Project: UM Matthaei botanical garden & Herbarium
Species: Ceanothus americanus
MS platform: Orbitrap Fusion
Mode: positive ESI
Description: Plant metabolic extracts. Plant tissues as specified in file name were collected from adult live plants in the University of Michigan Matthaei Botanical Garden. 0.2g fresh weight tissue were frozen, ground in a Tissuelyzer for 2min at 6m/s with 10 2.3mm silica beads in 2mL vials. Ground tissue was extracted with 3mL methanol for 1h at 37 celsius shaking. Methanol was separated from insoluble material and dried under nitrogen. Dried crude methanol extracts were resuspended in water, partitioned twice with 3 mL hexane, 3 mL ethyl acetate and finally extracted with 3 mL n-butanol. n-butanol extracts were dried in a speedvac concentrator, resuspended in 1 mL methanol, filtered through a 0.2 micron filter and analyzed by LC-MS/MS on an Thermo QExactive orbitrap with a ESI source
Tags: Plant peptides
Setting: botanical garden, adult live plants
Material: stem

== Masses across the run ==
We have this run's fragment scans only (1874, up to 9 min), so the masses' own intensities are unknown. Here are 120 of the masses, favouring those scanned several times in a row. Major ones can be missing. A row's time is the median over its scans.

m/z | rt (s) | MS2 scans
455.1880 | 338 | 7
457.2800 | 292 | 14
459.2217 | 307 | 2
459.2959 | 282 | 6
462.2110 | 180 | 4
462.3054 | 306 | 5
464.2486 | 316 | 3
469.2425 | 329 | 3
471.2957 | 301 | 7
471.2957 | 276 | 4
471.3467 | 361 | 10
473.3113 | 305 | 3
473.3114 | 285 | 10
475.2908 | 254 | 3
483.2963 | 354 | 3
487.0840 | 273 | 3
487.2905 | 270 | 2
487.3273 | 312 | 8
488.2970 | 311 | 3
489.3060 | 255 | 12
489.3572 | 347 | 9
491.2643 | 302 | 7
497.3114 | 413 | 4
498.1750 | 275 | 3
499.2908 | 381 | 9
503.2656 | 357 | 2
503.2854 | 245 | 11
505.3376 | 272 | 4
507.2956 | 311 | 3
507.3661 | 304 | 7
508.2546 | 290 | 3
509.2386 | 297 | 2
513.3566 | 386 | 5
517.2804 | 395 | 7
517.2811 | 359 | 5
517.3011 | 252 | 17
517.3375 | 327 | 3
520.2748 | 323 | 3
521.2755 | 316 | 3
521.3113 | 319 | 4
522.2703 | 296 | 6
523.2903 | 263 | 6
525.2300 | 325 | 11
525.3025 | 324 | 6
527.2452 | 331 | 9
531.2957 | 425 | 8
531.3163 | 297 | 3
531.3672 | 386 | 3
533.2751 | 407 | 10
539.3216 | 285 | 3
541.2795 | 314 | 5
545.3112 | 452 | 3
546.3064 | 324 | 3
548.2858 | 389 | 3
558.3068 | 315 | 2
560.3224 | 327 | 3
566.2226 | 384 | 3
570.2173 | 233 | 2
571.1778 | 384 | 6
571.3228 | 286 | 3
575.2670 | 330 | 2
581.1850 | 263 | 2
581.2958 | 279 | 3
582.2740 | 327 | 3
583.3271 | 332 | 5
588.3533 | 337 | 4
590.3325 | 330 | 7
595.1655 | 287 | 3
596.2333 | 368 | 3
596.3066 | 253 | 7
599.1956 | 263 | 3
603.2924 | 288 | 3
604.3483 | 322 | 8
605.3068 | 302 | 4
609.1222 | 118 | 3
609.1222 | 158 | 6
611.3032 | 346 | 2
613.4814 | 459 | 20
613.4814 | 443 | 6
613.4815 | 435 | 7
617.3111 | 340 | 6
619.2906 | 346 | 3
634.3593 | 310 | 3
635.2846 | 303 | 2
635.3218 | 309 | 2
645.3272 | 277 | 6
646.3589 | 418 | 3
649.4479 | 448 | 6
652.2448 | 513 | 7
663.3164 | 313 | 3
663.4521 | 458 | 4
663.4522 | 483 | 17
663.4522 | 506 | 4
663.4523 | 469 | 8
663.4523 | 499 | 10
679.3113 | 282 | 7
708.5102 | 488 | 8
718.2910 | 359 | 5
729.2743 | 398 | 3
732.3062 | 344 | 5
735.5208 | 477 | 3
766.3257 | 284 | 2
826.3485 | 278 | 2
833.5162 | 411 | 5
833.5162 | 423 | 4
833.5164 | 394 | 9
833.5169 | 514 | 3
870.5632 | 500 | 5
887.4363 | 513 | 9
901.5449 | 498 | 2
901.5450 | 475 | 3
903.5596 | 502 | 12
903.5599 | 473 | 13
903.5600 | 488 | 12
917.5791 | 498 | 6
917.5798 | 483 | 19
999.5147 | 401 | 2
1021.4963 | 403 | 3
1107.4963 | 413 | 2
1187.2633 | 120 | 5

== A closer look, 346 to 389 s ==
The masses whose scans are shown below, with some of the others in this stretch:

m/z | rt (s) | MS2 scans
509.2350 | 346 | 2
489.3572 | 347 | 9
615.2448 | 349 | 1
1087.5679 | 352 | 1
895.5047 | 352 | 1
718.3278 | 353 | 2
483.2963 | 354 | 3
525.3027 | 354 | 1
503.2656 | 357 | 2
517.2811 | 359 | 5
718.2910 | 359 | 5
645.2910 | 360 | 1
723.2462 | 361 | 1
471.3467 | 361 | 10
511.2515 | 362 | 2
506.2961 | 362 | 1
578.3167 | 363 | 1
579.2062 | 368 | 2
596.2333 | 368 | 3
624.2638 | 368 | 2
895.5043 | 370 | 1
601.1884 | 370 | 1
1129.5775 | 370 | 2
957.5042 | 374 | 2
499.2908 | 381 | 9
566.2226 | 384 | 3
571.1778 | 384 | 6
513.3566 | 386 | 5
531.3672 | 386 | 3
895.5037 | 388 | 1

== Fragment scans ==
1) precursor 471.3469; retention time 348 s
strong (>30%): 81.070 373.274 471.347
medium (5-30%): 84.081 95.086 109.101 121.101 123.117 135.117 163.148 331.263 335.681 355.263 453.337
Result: The ion is best explained as C30H47O4+.
Annotated peaks:
- 81.070 C6H9+
- 95.086 C7H11+
- 109.101 C8H13+
- 121.101 C9H13+
- 123.117 C9H15+
- 135.117 C10H15+
- 163.148 C12H19+
- 331.263 C22H35O2+ (C8H12O2 lost)
- 355.263 C24H35O2+ (C6H12O2 lost)
- 373.274 C24H37O3+ (C6H10O lost)
- 453.337 C30H45O3+ (H2O lost)
- 471.347 precursor

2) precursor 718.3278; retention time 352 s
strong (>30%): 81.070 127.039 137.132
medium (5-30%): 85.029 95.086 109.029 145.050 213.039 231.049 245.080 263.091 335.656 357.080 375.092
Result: C33H52NO16+; most likely C33H48O16 as [M+NH4]+. No structure assigned.
Annotated peaks:
- 81.070 C6H9+
- 85.029 C4H5O2+
- 95.086 C7H11+
- 109.029 C6H5O2+
- 127.039 C6H7O3+
- 137.132 C10H17+
- 145.050 C6H9O4+
- 213.039 C9H9O6+
- 231.049 C9H11O7+
- 263.091 C14H15O5+
- 357.080 C15H17O10+
- 375.092 C15H19O11+

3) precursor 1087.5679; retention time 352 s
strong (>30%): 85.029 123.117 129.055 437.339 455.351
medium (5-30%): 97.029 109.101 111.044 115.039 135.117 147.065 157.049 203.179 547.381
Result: C54H87O22+; most likely C54H86O22 as [M+H]+. No structure assigned.
Annotated peaks:
- 85.029 C4H5O2+
- 97.029 C5H5O2+
- 109.101 C8H13+
- 111.044 C6H7O2+
- 115.039 C5H7O3+
- 123.117 C9H15+
- 129.055 C6H9O3+
- 135.117 C10H15+
- 147.065 C6H11O4+
- 157.049 C7H9O4+
- 203.179 C15H23+
- 455.351 C30H47O3+

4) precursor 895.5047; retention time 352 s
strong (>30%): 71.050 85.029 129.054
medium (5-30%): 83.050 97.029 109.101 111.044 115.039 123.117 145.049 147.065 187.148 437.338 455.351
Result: Ion formula probably C47H75O16+.
Annotated peaks:
- 71.050 C4H7O+
- 83.050 C5H7O+
- 85.029 C4H5O2+
- 97.029 C5H5O2+
- 109.101 C8H13+
- 111.044 C6H7O2+
- 115.039 C5H7O3+
- 123.117 C9H15+
- 129.054 C6H9O3+
- 145.049 C6H9O4+
- 147.065 C6H11O4+
- 187.148 C14H19+
- 455.351 C30H47O3+

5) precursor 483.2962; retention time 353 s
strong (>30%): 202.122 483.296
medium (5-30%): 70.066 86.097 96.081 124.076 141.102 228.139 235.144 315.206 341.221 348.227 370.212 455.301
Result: C27H39N4O4+; most likely C27H38N4O4 as [M+H]+. No structure assigned.
Annotated peaks:
- 70.066 C4H8N+
- 86.097 C5H12N+
- 96.081 C6H10N+
- 124.076 C7H10NO+
- 141.102 C7H13N2O+
- 202.122 C13H16NO+
- 228.139 C15H18NO+
- 235.144 C13H19N2O2+
- 315.206 C19H27N2O2+ (C8H12N2O2 lost)
- 341.221 C21H29N2O2+ (C6H10N2O2 lost)
- 348.227 C19H30N3O3+ (C8H9NO lost)
- 370.212 C21H28N3O3+ (C6H11NO lost)
- 455.301 C26H39N4O3+ (CO lost)
- 483.296 precursor

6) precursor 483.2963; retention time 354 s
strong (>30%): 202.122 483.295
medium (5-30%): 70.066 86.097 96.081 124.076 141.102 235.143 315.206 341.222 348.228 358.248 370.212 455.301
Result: C27H39N4O4+; most likely C27H38N4O4 as [M+H]+. No structure assigned.
Annotated peaks:
- 70.066 C4H8N+
- 86.097 C5H12N+
- 96.081 C6H10N+
- 124.076 C7H10NO+
- 141.102 C7H13N2O+
- 202.122 C13H16NO+
- 235.143 C13H19N2O2+
- 315.206 C19H27N2O2+ (C8H12N2O2 lost)
- 341.222 C21H29N2O2+ (C6H10N2O2 lost)
- 348.228 C19H30N3O3+ (C8H9NO lost)
- 358.248 C21H32N3O2+ (C6H7NO2 lost)
- 370.212 C21H28N3O3+ (C6H11NO lost)
- 455.301 C26H39N4O3+ (CO lost)
- 483.295 precursor

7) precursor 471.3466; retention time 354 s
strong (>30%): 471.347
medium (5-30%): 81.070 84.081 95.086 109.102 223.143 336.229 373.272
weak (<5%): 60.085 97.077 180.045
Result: By mass alone: 109.102 C8H13+, 95.086 C7H11+, 84.081 C5H10N+, 81.070 C6H9+.

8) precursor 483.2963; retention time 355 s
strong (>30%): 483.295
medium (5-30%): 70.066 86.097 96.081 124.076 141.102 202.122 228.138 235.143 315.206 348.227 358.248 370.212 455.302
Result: C27H39N4O4+; most likely C27H38N4O4 as [M+H]+. No structure assigned.
Annotated peaks:
- 70.066 C4H8N+
- 86.097 C5H12N+
- 96.081 C6H10N+
- 124.076 C7H10NO+
- 141.102 C7H13N2O+
- 202.122 C13H16NO+
- 228.138 C15H18NO+
- 235.143 C13H19N2O2+
- 315.206 C19H27N2O2+ (C8H12N2O2 lost)
- 348.227 C19H30N3O3+ (C8H9NO lost)
- 358.248 C21H32N3O2+ (C6H7NO2 lost)
- 370.212 C21H28N3O3+ (C6H11NO lost)
- 455.302 C26H39N4O3+ (CO lost)
- 483.295 precursor

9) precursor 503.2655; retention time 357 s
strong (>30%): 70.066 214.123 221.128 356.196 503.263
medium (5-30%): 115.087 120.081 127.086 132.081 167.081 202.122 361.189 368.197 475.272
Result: C29H35N4O4+; most likely C29H34N4O4 as [M+H]+. No structure assigned.
Annotated peaks:
- 70.066 C4H8N+
- 115.087 C5H11N2O+
- 120.081 C8H10N+
- 127.086 C6H11N2O+
- 132.081 C9H10N+
- 167.081 C8H11N2O2+
- 202.122 C13H16NO+
- 214.123 C14H16NO+
- 221.128 C12H17N2O2+
- 356.196 C20H26N3O3+ (C9H9NO lost)
- 368.197 C21H26N3O3+ (C8H9NO lost)
- 475.272 C28H35N4O3+ (CO lost)
- 503.263 precursor

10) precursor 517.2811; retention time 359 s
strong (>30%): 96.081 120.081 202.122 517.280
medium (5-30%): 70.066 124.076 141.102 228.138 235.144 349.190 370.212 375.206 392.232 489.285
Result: C30H37N4O4+; most likely C30H36N4O4 as [M+H]+. No structure assigned.
Annotated peaks:
- 70.066 C4H8N+
- 96.081 C6H10N+
- 120.081 C8H10N+
- 124.076 C7H10NO+
- 141.102 C7H13N2O+
- 202.122 C13H16NO+
- 228.138 C15H18NO+
- 235.144 C13H19N2O2+
- 349.190 C22H25N2O2+ (C8H12N2O2 lost)
- 370.212 C21H28N3O3+ (C9H9NO lost)
- 375.206 C24H27N2O2+ (C6H10N2O2 lost)
- 392.232 C24H30N3O2+ (C6H7NO2 lost)
- 489.285 C29H37N4O3+ (CO lost)
- 517.280 precursor

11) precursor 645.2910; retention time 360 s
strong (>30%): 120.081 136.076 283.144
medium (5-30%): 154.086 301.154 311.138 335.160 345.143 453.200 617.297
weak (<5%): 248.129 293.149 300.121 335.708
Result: Ion formula probably C35H41N4O8+. A better scan would help confirm this.
Annotated peaks:
- 120.081 C8H10N+
- 136.076 C8H10NO+
- 154.086 C8H12NO2+
- 248.129 C14H18NO3+
- 283.144 C17H19N2O2+
- 293.149 C15H21N2O4+
- 301.154 C17H21N2O3+
- 311.138 C18H19N2O3+
- 335.160 C17H23N2O5+
- 617.297 C34H41N4O7+ (CO lost)

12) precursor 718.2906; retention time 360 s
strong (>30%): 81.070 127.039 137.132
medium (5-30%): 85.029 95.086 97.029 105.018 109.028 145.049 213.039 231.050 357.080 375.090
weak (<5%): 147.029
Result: Ranked ion formulas (unconfirmed): C32H48NO17+ 0.85. Top candidate: [M+NH4]+ of C32H44O17. Under C32H48NO17+: fragment formulas: 231.050 C9H11O7+, 213.039 C9H9O6+, 147.029 C5H7O5+, 145.049 C6H9O4+, 137.132 C10H17+, 127.039 C6H7O3+, 109.028 C6H5O2+, 105.018 C3H5O4+, 97.029 C5H5O2+, 95.086 C7H11+, 85.029 C4H5O2+, 81.070 C6H9+.

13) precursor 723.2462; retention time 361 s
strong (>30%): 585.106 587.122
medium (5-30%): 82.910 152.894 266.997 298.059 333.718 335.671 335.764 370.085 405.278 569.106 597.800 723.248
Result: Ion formula probably C32H44NaO17+.
Annotated peaks:
- 585.106 C22H26NaO17+ (C10H18 lost)
- 587.122 C22H28NaO17+ (C10H16 lost)
- 723.248 precursor
Structure candidates for C32H44O17 [M+Na]+, most likely first:
- Yadanzioside B, COC(=O)C12OCC34C(CC5C(C)=C(OC6OC(CO)C(O)C(O)C6O)C(=O)C(O)C5(C)C3C(O)C1O)OC(=O)C(OC(=O)CC(C)C)C24: 12%
- other: 88%

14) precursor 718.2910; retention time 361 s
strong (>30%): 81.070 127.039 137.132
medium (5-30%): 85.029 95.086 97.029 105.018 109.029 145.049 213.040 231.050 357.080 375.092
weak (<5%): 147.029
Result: Formula C32H44O17 ([M+NH4]+), rings plus double bonds: 11. No structure assigned.
Annotated peaks:
- 81.070 C6H9+
- 85.029 C4H5O2+
- 95.086 C7H11+
- 97.029 C5H5O2+
- 105.018 C3H5O4+
- 109.029 C6H5O2+
- 127.039 C6H7O3+
- 137.132 C10H17+
- 145.049 C6H9O4+
- 147.029 C5H7O5+
- 213.040 C9H9O6+
- 231.050 C9H11O7+
- 357.080 C15H17O10+
- 375.092 C15H19O11+

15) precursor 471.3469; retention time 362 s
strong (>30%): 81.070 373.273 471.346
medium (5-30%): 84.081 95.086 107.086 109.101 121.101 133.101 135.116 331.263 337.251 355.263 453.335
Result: Level 4: C30H47O4+.
Annotated peaks:
- 81.070 C6H9+
- 95.086 C7H11+
- 107.086 C8H11+
- 109.101 C8H13+
- 121.101 C9H13+
- 133.101 C10H13+
- 135.116 C10H15+
- 331.263 C22H35O2+ (C8H12O2 lost)
- 337.251 C24H33O+ (C6H14O3 lost)
- 355.263 C24H35O2+ (C6H12O2 lost)
- 373.273 C24H37O3+ (C6H10O lost)
- 453.335 C30H45O3+ (H2O lost)
- 471.346 precursor

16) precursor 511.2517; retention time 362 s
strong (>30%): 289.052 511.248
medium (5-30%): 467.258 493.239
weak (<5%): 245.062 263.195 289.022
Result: No annotation.

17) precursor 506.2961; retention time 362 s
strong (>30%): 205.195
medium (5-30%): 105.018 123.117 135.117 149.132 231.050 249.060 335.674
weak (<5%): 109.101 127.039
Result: C24H44NO10+; most likely C24H40O10 as [M+NH4]+. No structure assigned.
Annotated peaks:
- 105.018 C3H5O4+
- 109.101 C8H13+
- 123.117 C9H15+
- 127.039 C6H7O3+
- 135.117 C10H15+
- 149.132 C11H17+
- 205.195 C15H25+
- 231.050 C9H11O7+
- 249.060 C9H13O8+

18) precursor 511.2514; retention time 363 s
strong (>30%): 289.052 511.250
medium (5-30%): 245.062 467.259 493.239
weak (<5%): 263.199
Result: Comes out with scan 17, and together they fit one molecule, C24H40O10, as [M+NH4]+ there and [M+Na]+ here. The ion is then C24H40NaO10+.
Annotated peaks:
- 263.199 C15H28NaO2+
- 289.052 C9H14NaO9+
- 493.239 C24H38NaO9+ (H2O lost)
- 511.250 precursor

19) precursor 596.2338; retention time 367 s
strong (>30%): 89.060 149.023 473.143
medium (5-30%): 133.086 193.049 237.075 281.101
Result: C28H38NO13+; most likely C28H34O13 as [M+NH4]+. No structure assigned.
Annotated peaks:
- 89.060 C4H9O2+
- 133.086 C6H13O3+
- 149.023 C8H5O3+
- 193.049 C10H9O4+
- 237.075 C12H13O5+
- 281.101 C14H17O6+
Structure candidates for C28H34O13 [M+NH4]+, most likely first:
- O=C(OCCOCCO)c1ccccc1C(=O)OCCOCCOC(=O)c1ccccc1C(=O)OCCOCCO: 27%
- other: 73%

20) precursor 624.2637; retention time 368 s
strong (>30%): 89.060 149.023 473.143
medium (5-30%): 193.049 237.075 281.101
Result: C30H42NO13+; most likely C30H38O13 as [M+NH4]+. No structure assigned.
Annotated peaks:
- 89.060 C4H9O2+
- 149.023 C8H5O3+
- 193.049 C10H9O4+
- 237.075 C12H13O5+
- 281.101 C14H17O6+

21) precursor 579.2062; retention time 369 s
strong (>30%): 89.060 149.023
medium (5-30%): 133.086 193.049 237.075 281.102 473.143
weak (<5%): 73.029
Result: Elutes with scan 19, and the two masses fit one molecule, C28H34O13, as [M+NH4]+ there and [M+H]+ here. So this ion is probably C28H35O13+.
Annotated peaks:
- 73.029 C3H5O2+
- 89.060 C4H9O2+
- 133.086 C6H13O3+
- 149.023 C8H5O3+
- 193.049 C10H9O4+
- 237.075 C12H13O5+
- 281.102 C14H17O6+
- 473.143 C24H25O10+ (C4H10O3 lost)
Structure candidates for C28H34O13 [M+H]+, most likely first:
- O=C(OCCOCCO)c1ccccc1C(=O)OCCOCCOC(=O)c1ccccc1C(=O)OCCOCCO: 25%
- other: 75%

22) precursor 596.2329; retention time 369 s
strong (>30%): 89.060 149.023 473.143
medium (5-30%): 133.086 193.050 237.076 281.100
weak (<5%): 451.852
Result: C28H38NO13+; most likely C28H34O13 as [M+NH4]+. No structure assigned.
Annotated peaks:
- 89.060 C4H9O2+
- 133.086 C6H13O3+
- 149.023 C8H5O3+
- 193.050 C10H9O4+
- 237.076 C12H13O5+
Structure candidates for C28H34O13 [M+NH4]+, most likely first:
- O=C(OCCOCCO)c1ccccc1C(=O)OCCOCCOC(=O)c1ccccc1C(=O)OCCOCCO: 27%
- other: 73%

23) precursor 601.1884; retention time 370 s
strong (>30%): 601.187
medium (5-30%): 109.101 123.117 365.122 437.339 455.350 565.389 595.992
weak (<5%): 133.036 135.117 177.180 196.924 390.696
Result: Appears at about the same time as scan 19, and the two masses fit one molecule, C28H34O13, as [M+NH4]+ there and [M+Na]+ here. That would make the ion C28H34NaO13+.

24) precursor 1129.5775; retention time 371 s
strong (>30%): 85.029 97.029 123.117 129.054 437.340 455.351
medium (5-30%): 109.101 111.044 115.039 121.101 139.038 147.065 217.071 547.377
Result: C56H89O23+; most likely C56H88O23 as [M+H]+. No structure assigned. Likely class: Prenol lipids.
Annotated peaks:
- 85.029 C4H5O2+
- 97.029 C5H5O2+
- 109.101 C8H13+
- 111.044 C6H7O2+
- 115.039 C5H7O3+
- 121.101 C9H13+
- 123.117 C9H15+
- 129.054 C6H9O3+
- 139.038 C7H7O3+
- 147.065 C6H11O4+
- 217.071 C9H13O6+
- 437.340 C30H45O2+
- 455.351 C30H47O3+

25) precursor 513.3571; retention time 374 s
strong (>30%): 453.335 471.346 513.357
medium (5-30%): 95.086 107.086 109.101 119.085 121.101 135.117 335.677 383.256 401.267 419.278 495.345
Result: Ion formula probably C32H49O5+.
Annotated peaks:
- 95.086 C7H11+
- 107.086 C8H11+
- 109.101 C8H13+
- 119.085 C9H11+
- 121.101 C9H13+
- 135.117 C10H15+
- 419.278 C25H39O5+ (C7H10 lost)
- 453.335 C30H45O3+ (C2H4O2 lost)
- 471.346 C30H47O4+ (C2H2O lost)
- 495.345 C32H47O4+ (H2O lost)
- 513.357 precursor

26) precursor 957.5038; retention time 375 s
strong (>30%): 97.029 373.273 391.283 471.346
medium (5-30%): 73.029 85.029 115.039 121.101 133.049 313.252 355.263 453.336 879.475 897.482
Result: C48H77O19+; most likely C48H76O19 as [M+H]+. No structure assigned.
Annotated peaks:
- 73.029 C3H5O2+
- 85.029 C4H5O2+
- 97.029 C5H5O2+
- 115.039 C5H7O3+
- 121.101 C9H13+
- 133.049 C5H9O4+
- 313.252 C22H33O+
- 355.263 C24H35O2+
- 373.273 C24H37O3+
- 391.283 C24H39O4+
- 453.336 C30H45O3+
- 471.346 C30H47O4+
- 879.475 C46H71O16+ (C2H6O3 lost)
- 897.482 C46H73O17+ (C2H4O2 lost)

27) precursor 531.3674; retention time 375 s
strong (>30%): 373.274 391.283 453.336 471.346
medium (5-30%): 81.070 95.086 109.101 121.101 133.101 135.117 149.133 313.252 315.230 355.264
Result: Ion formula C32H51O6+; adduct and structure open.
Annotated peaks:
- 81.070 C6H9+
- 95.086 C7H11+
- 109.101 C8H13+
- 121.101 C9H13+
- 133.101 C10H13+
- 135.117 C10H15+
- 149.133 C11H17+
- 313.252 C22H33O+
- 355.264 C24H35O2+ (C8H16O4 lost)
- 373.274 C24H37O3+ (C8H14O3 lost)
- 391.283 C24H39O4+ (C8H12O2 lost)
- 453.336 C30H45O3+ (C2H6O3 lost)
- 471.346 C30H47O4+ (C2H4O2 lost)

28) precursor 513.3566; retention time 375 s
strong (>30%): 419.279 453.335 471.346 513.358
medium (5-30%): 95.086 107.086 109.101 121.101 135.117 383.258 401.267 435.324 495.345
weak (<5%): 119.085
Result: Ion formula probably C32H49O5+.
Annotated peaks:
- 95.086 C7H11+
- 107.086 C8H11+
- 109.101 C8H13+
- 119.085 C9H11+
- 121.101 C9H13+
- 135.117 C10H15+
- 383.258 C25H35O3+ (C7H14O2 lost)
- 401.267 C25H37O4+ (C7H12O lost)
- 419.279 C25H39O5+ (C7H10 lost)
- 435.324 C30H43O2+ (C2H6O3 lost)
- 453.335 C30H45O3+ (C2H4O2 lost)
- 471.346 C30H47O4+ (C2H2O lost)
- 513.358 precursor

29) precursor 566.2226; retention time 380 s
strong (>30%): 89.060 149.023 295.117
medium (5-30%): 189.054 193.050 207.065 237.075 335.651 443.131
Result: C27H36NO12+; most likely C27H32O12 as [M+NH4]+. No structure assigned.
Annotated peaks:
- 89.060 C4H9O2+
- 149.023 C8H5O3+
- 189.054 C11H9O3+
- 193.050 C10H9O4+
- 207.065 C11H11O4+
- 237.075 C12H13O5+
- 295.117 C15H19O6+

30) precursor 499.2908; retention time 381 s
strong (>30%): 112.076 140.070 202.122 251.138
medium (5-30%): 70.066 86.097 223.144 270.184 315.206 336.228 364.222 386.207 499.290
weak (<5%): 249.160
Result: C27H39N4O5+; most likely C27H38N4O5 as [M+H]+. No structure assigned.
Annotated peaks:
- 70.066 C4H8N+
- 86.097 C5H12N+
- 112.076 C6H10NO+
- 140.070 C7H10NO2+
- 202.122 C13H16NO+
- 223.144 C12H19N2O2+
- 249.160 C14H21N2O2+
- 251.138 C13H19N2O3+
- 315.206 C19H27N2O2+ (C8H12N2O3 lost)
- 336.228 C18H30N3O3+ (C9H9NO2 lost)
- 364.222 C19H30N3O4+ (C8H9NO lost)
- 386.207 C21H28N3O4+ (C6H11NO lost)
- 499.290 precursor
Structure candidates for C27H38N4O5 [M+H]+, most likely first:
- CC(=O)N1CCCC1C(=O)NC1C(=O)NC(CC(C)C)C(=O)NC=Cc2ccc(cc2)OC1C(C)C (in silico): 15%
- CCC(C)C1NC(=O)C(NC(=O)C2CCCN2C(C)=O)C(C(C)C)Oc2ccc(cc2)C=CNC1=O (in silico): 7%
- other: 78%

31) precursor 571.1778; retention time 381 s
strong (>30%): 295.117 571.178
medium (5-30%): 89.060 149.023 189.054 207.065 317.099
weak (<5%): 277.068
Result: Elutes with scan 29, and together they fit one molecule, C27H32O12, as [M+NH4]+ there and [M+Na]+ here. That would make the ion C27H32NaO12+.
Annotated peaks:
- 89.060 C4H9O2+
- 149.023 C8H5O3+
- 189.054 C11H9O3+
- 207.065 C11H11O4+
- 277.068 C12H14NaO6+
- 317.099 C15H18NaO6+
- 571.178 precursor

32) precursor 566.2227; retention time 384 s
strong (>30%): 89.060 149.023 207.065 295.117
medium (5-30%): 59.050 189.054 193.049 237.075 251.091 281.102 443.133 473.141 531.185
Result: C27H36NO12+; most likely C27H32O12 as [M+NH4]+. No structure assigned. Likely class: Carboxylic acids and derivatives.
Annotated peaks:
- 59.050 C3H7O+
- 89.060 C4H9O2+
- 149.023 C8H5O3+
- 189.054 C11H9O3+
- 193.049 C10H9O4+
- 207.065 C11H11O4+
- 237.075 C12H13O5+
- 251.091 C13H15O5+
- 281.102 C14H17O6+
- 295.117 C15H19O6+
- 531.185 C27H31O11+ (H2O + NH3 lost)

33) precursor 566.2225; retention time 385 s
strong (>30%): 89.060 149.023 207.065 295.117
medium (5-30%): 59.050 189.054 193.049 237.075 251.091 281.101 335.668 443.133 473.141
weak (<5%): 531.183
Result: C27H36NO12+; most likely C27H32O12 as [M+NH4]+. No structure assigned. Likely class: Carboxylic acids and derivatives.
Annotated peaks:
- 59.050 C3H7O+
- 89.060 C4H9O2+
- 149.023 C8H5O3+
- 189.054 C11H9O3+
- 193.049 C10H9O4+
- 207.065 C11H11O4+
- 237.075 C12H13O5+
- 251.091 C13H15O5+
- 281.101 C14H17O6+
- 295.117 C15H19O6+

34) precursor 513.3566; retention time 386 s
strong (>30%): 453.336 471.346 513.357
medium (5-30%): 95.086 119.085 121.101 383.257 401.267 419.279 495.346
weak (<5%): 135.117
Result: Ion formula probably C32H49O5+.
Annotated peaks:
- 95.086 C7H11+
- 119.085 C9H11+
- 121.101 C9H13+
- 135.117 C10H15+
- 383.257 C25H35O3+ (C7H14O2 lost)
- 419.279 C25H39O5+ (C7H10 lost)
- 453.336 C30H45O3+ (C2H4O2 lost)
- 471.346 C30H47O4+ (C2H2O lost)
- 495.346 C32H47O4+ (H2O lost)
- 513.357 precursor

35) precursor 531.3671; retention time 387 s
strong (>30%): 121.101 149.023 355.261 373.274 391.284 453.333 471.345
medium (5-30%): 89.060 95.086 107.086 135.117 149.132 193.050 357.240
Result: Ion formula C32H51O6+; adduct and structure open.
Annotated peaks:
- 95.086 C7H11+
- 107.086 C8H11+
- 121.101 C9H13+
- 135.117 C10H15+
- 149.023 C8H5O3+
- 149.132 C11H17+
- 193.050 C10H9O4+
- 373.274 C24H37O3+ (C8H14O3 lost)
- 391.284 C24H39O4+ (C8H12O2 lost)

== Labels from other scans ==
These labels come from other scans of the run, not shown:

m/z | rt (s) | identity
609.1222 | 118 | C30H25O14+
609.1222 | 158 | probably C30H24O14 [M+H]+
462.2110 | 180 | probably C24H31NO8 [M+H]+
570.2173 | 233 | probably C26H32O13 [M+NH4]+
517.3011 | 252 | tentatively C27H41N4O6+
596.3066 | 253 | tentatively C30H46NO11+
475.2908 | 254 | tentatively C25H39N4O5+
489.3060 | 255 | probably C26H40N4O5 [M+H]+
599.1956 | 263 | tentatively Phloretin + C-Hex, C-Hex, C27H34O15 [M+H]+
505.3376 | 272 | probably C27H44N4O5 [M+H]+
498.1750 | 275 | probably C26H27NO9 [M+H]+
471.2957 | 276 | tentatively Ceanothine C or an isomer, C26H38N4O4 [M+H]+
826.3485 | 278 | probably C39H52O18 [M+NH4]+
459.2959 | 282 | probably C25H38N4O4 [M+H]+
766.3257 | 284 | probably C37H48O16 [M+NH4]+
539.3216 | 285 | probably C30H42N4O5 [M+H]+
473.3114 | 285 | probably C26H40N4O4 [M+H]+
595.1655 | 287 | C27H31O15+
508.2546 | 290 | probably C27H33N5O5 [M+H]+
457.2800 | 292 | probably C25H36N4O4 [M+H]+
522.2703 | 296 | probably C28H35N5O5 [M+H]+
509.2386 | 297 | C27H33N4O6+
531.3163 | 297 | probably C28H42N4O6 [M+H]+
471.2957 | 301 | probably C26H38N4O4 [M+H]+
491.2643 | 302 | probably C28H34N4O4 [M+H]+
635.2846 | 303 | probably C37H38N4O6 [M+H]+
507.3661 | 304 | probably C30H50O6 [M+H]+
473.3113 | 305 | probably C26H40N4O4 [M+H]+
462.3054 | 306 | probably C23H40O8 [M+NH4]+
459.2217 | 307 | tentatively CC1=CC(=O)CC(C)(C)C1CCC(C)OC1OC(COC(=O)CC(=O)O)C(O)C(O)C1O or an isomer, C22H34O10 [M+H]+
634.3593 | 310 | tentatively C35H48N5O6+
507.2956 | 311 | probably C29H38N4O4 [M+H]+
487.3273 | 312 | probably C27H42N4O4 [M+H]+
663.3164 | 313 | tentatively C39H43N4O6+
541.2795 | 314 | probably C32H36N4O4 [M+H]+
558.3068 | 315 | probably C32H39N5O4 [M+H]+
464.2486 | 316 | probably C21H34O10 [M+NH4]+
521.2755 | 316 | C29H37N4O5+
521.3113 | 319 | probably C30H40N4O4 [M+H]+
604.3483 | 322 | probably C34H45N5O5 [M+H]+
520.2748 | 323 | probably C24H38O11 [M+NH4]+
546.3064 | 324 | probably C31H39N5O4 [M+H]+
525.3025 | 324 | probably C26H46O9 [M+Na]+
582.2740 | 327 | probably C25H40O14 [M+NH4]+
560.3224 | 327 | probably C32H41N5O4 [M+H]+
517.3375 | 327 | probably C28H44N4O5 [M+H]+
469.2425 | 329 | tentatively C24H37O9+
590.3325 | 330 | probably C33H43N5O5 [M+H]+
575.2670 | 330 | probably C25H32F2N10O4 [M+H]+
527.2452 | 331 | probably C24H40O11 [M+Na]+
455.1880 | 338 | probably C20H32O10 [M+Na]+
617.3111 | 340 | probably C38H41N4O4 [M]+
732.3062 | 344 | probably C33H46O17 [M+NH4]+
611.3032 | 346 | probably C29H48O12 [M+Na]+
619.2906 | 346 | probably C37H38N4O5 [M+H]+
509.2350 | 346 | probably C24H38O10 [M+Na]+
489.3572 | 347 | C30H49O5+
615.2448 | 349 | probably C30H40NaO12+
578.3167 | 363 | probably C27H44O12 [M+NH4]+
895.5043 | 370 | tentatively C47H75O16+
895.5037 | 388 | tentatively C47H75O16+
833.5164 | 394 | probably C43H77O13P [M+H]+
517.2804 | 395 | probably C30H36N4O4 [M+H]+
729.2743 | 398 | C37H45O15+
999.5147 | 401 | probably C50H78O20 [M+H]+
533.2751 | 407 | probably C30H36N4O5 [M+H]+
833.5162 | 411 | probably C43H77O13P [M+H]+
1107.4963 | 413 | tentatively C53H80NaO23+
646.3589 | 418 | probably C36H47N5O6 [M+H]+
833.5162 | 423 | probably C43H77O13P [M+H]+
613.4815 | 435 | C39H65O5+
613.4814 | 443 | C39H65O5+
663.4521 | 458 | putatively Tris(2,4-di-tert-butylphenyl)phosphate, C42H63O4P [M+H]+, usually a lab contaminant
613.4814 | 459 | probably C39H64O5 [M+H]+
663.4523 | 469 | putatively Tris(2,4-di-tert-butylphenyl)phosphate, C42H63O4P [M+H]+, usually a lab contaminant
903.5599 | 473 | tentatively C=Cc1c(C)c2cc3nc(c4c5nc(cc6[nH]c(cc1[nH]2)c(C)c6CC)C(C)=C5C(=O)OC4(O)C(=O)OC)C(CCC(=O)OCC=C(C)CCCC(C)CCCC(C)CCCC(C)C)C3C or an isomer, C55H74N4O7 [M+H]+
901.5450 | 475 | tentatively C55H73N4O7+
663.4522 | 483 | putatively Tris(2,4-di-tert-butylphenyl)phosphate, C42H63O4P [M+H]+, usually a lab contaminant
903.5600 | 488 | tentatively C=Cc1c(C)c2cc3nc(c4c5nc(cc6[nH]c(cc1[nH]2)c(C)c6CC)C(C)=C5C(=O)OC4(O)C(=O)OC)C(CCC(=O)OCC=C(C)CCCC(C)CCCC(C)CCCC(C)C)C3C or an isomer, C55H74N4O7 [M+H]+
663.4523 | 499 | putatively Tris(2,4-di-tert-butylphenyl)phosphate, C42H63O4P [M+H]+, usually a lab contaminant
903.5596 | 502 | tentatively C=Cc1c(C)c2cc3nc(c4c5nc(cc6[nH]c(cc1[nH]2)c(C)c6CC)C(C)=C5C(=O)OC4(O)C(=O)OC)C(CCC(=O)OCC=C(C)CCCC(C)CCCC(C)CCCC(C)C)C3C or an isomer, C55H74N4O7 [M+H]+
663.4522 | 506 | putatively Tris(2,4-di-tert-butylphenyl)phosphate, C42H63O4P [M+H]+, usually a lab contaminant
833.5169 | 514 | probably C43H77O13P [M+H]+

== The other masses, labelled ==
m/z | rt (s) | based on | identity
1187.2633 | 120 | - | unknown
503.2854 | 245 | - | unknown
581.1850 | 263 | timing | probably [M+H-H2O]+ of the molecule that gives 599.1956 (tentatively Phloretin + C-Hex, C-Hex)
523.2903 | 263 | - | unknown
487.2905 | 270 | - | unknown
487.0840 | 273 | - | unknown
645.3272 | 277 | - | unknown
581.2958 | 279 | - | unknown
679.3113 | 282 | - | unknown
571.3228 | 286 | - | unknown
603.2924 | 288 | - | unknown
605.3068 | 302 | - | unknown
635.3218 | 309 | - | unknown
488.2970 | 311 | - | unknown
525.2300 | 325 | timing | probably [M+Na]+ of the molecule that gives 520.2748 (C24H38O11)
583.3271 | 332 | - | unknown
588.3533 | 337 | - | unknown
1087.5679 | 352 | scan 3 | probably C54H86O22 [M+H]+
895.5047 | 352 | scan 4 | tentatively C47H75O16+
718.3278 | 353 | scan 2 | probably C33H48O16 [M+NH4]+
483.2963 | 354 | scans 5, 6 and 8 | probably C27H38N4O4 [M+H]+
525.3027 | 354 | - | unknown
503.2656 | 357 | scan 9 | probably C29H34N4O4 [M+H]+
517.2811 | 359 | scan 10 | probably C30H36N4O4 [M+H]+
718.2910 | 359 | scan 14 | probably C32H44O17 [M+NH4]+
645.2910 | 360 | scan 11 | tentatively C35H41N4O8+
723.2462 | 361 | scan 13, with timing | probably [M+Na]+ of the molecule that gives 718.2910 (C32H44O17)
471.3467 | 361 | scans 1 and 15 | C30H47O4+
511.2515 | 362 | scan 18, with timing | probably [M+Na]+ of the molecule that gives 506.2961 (C24H40O10)
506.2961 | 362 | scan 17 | probably C24H40O10 [M+NH4]+
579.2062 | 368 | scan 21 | probably C28H34O13 [M+H]+
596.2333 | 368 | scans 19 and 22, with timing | probably [M+NH4]+ of the molecule that gives 579.2062 (C28H34O13)
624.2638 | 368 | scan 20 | probably C30H38O13 [M+NH4]+
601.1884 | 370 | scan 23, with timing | probably [M+Na]+ of the molecule that gives 579.2062 (C28H34O13)
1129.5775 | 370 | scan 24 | probably C56H88O23 [M+H]+
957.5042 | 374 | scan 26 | probably C48H76O19 [M+H]+
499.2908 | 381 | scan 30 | probably C27H38N4O5 [M+H]+
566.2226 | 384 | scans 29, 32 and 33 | probably C27H32O12 [M+NH4]+
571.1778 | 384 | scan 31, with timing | probably [M+Na]+ of the molecule that gives 566.2226 (C27H32O12)
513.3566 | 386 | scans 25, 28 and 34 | tentatively C32H49O5+
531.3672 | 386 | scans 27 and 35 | C32H51O6+
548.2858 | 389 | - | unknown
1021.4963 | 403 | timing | probably [M+Na]+ of the molecule that gives 999.5147 (C50H78O20)
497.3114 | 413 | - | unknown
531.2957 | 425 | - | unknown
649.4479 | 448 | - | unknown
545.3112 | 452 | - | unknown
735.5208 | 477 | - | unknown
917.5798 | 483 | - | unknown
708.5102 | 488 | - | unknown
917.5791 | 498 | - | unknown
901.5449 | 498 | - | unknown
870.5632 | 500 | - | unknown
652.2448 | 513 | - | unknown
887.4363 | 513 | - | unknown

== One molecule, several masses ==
- At 263 s, 2 masses probably come from one molecule, tentatively Phloretin + C-Hex, C-Hex (C27H34O15): 599.1956 [M+H]+ and 581.1850 [M+H-H2O]+.
- At 323 s, 2 masses probably come from one molecule, C24H38O11: 520.2748 [M+NH4]+ and 525.2300 [M+Na]+.
- At 359 s, 2 masses probably come from one molecule, C32H44O17: 718.2910 [M+NH4]+ and 723.2462 [M+Na]+.
- At 362 s, 2 masses probably come from one molecule, C24H40O10: 506.2961 [M+NH4]+ and 511.2515 [M+Na]+.
- At 368 s, 3 masses probably come from one molecule, C28H34O13: 579.2062 [M+H]+, 601.1884 [M+Na]+ and 596.2333 [M+NH4]+.
- At 384 s, 2 masses probably come from one molecule, C27H32O12: 566.2226 [M+NH4]+ and 571.1778 [M+Na]+.
- At 401 s, 2 masses probably come from one molecule, C50H78O20: 999.5147 [M+H]+ and 1021.4963 [M+Na]+.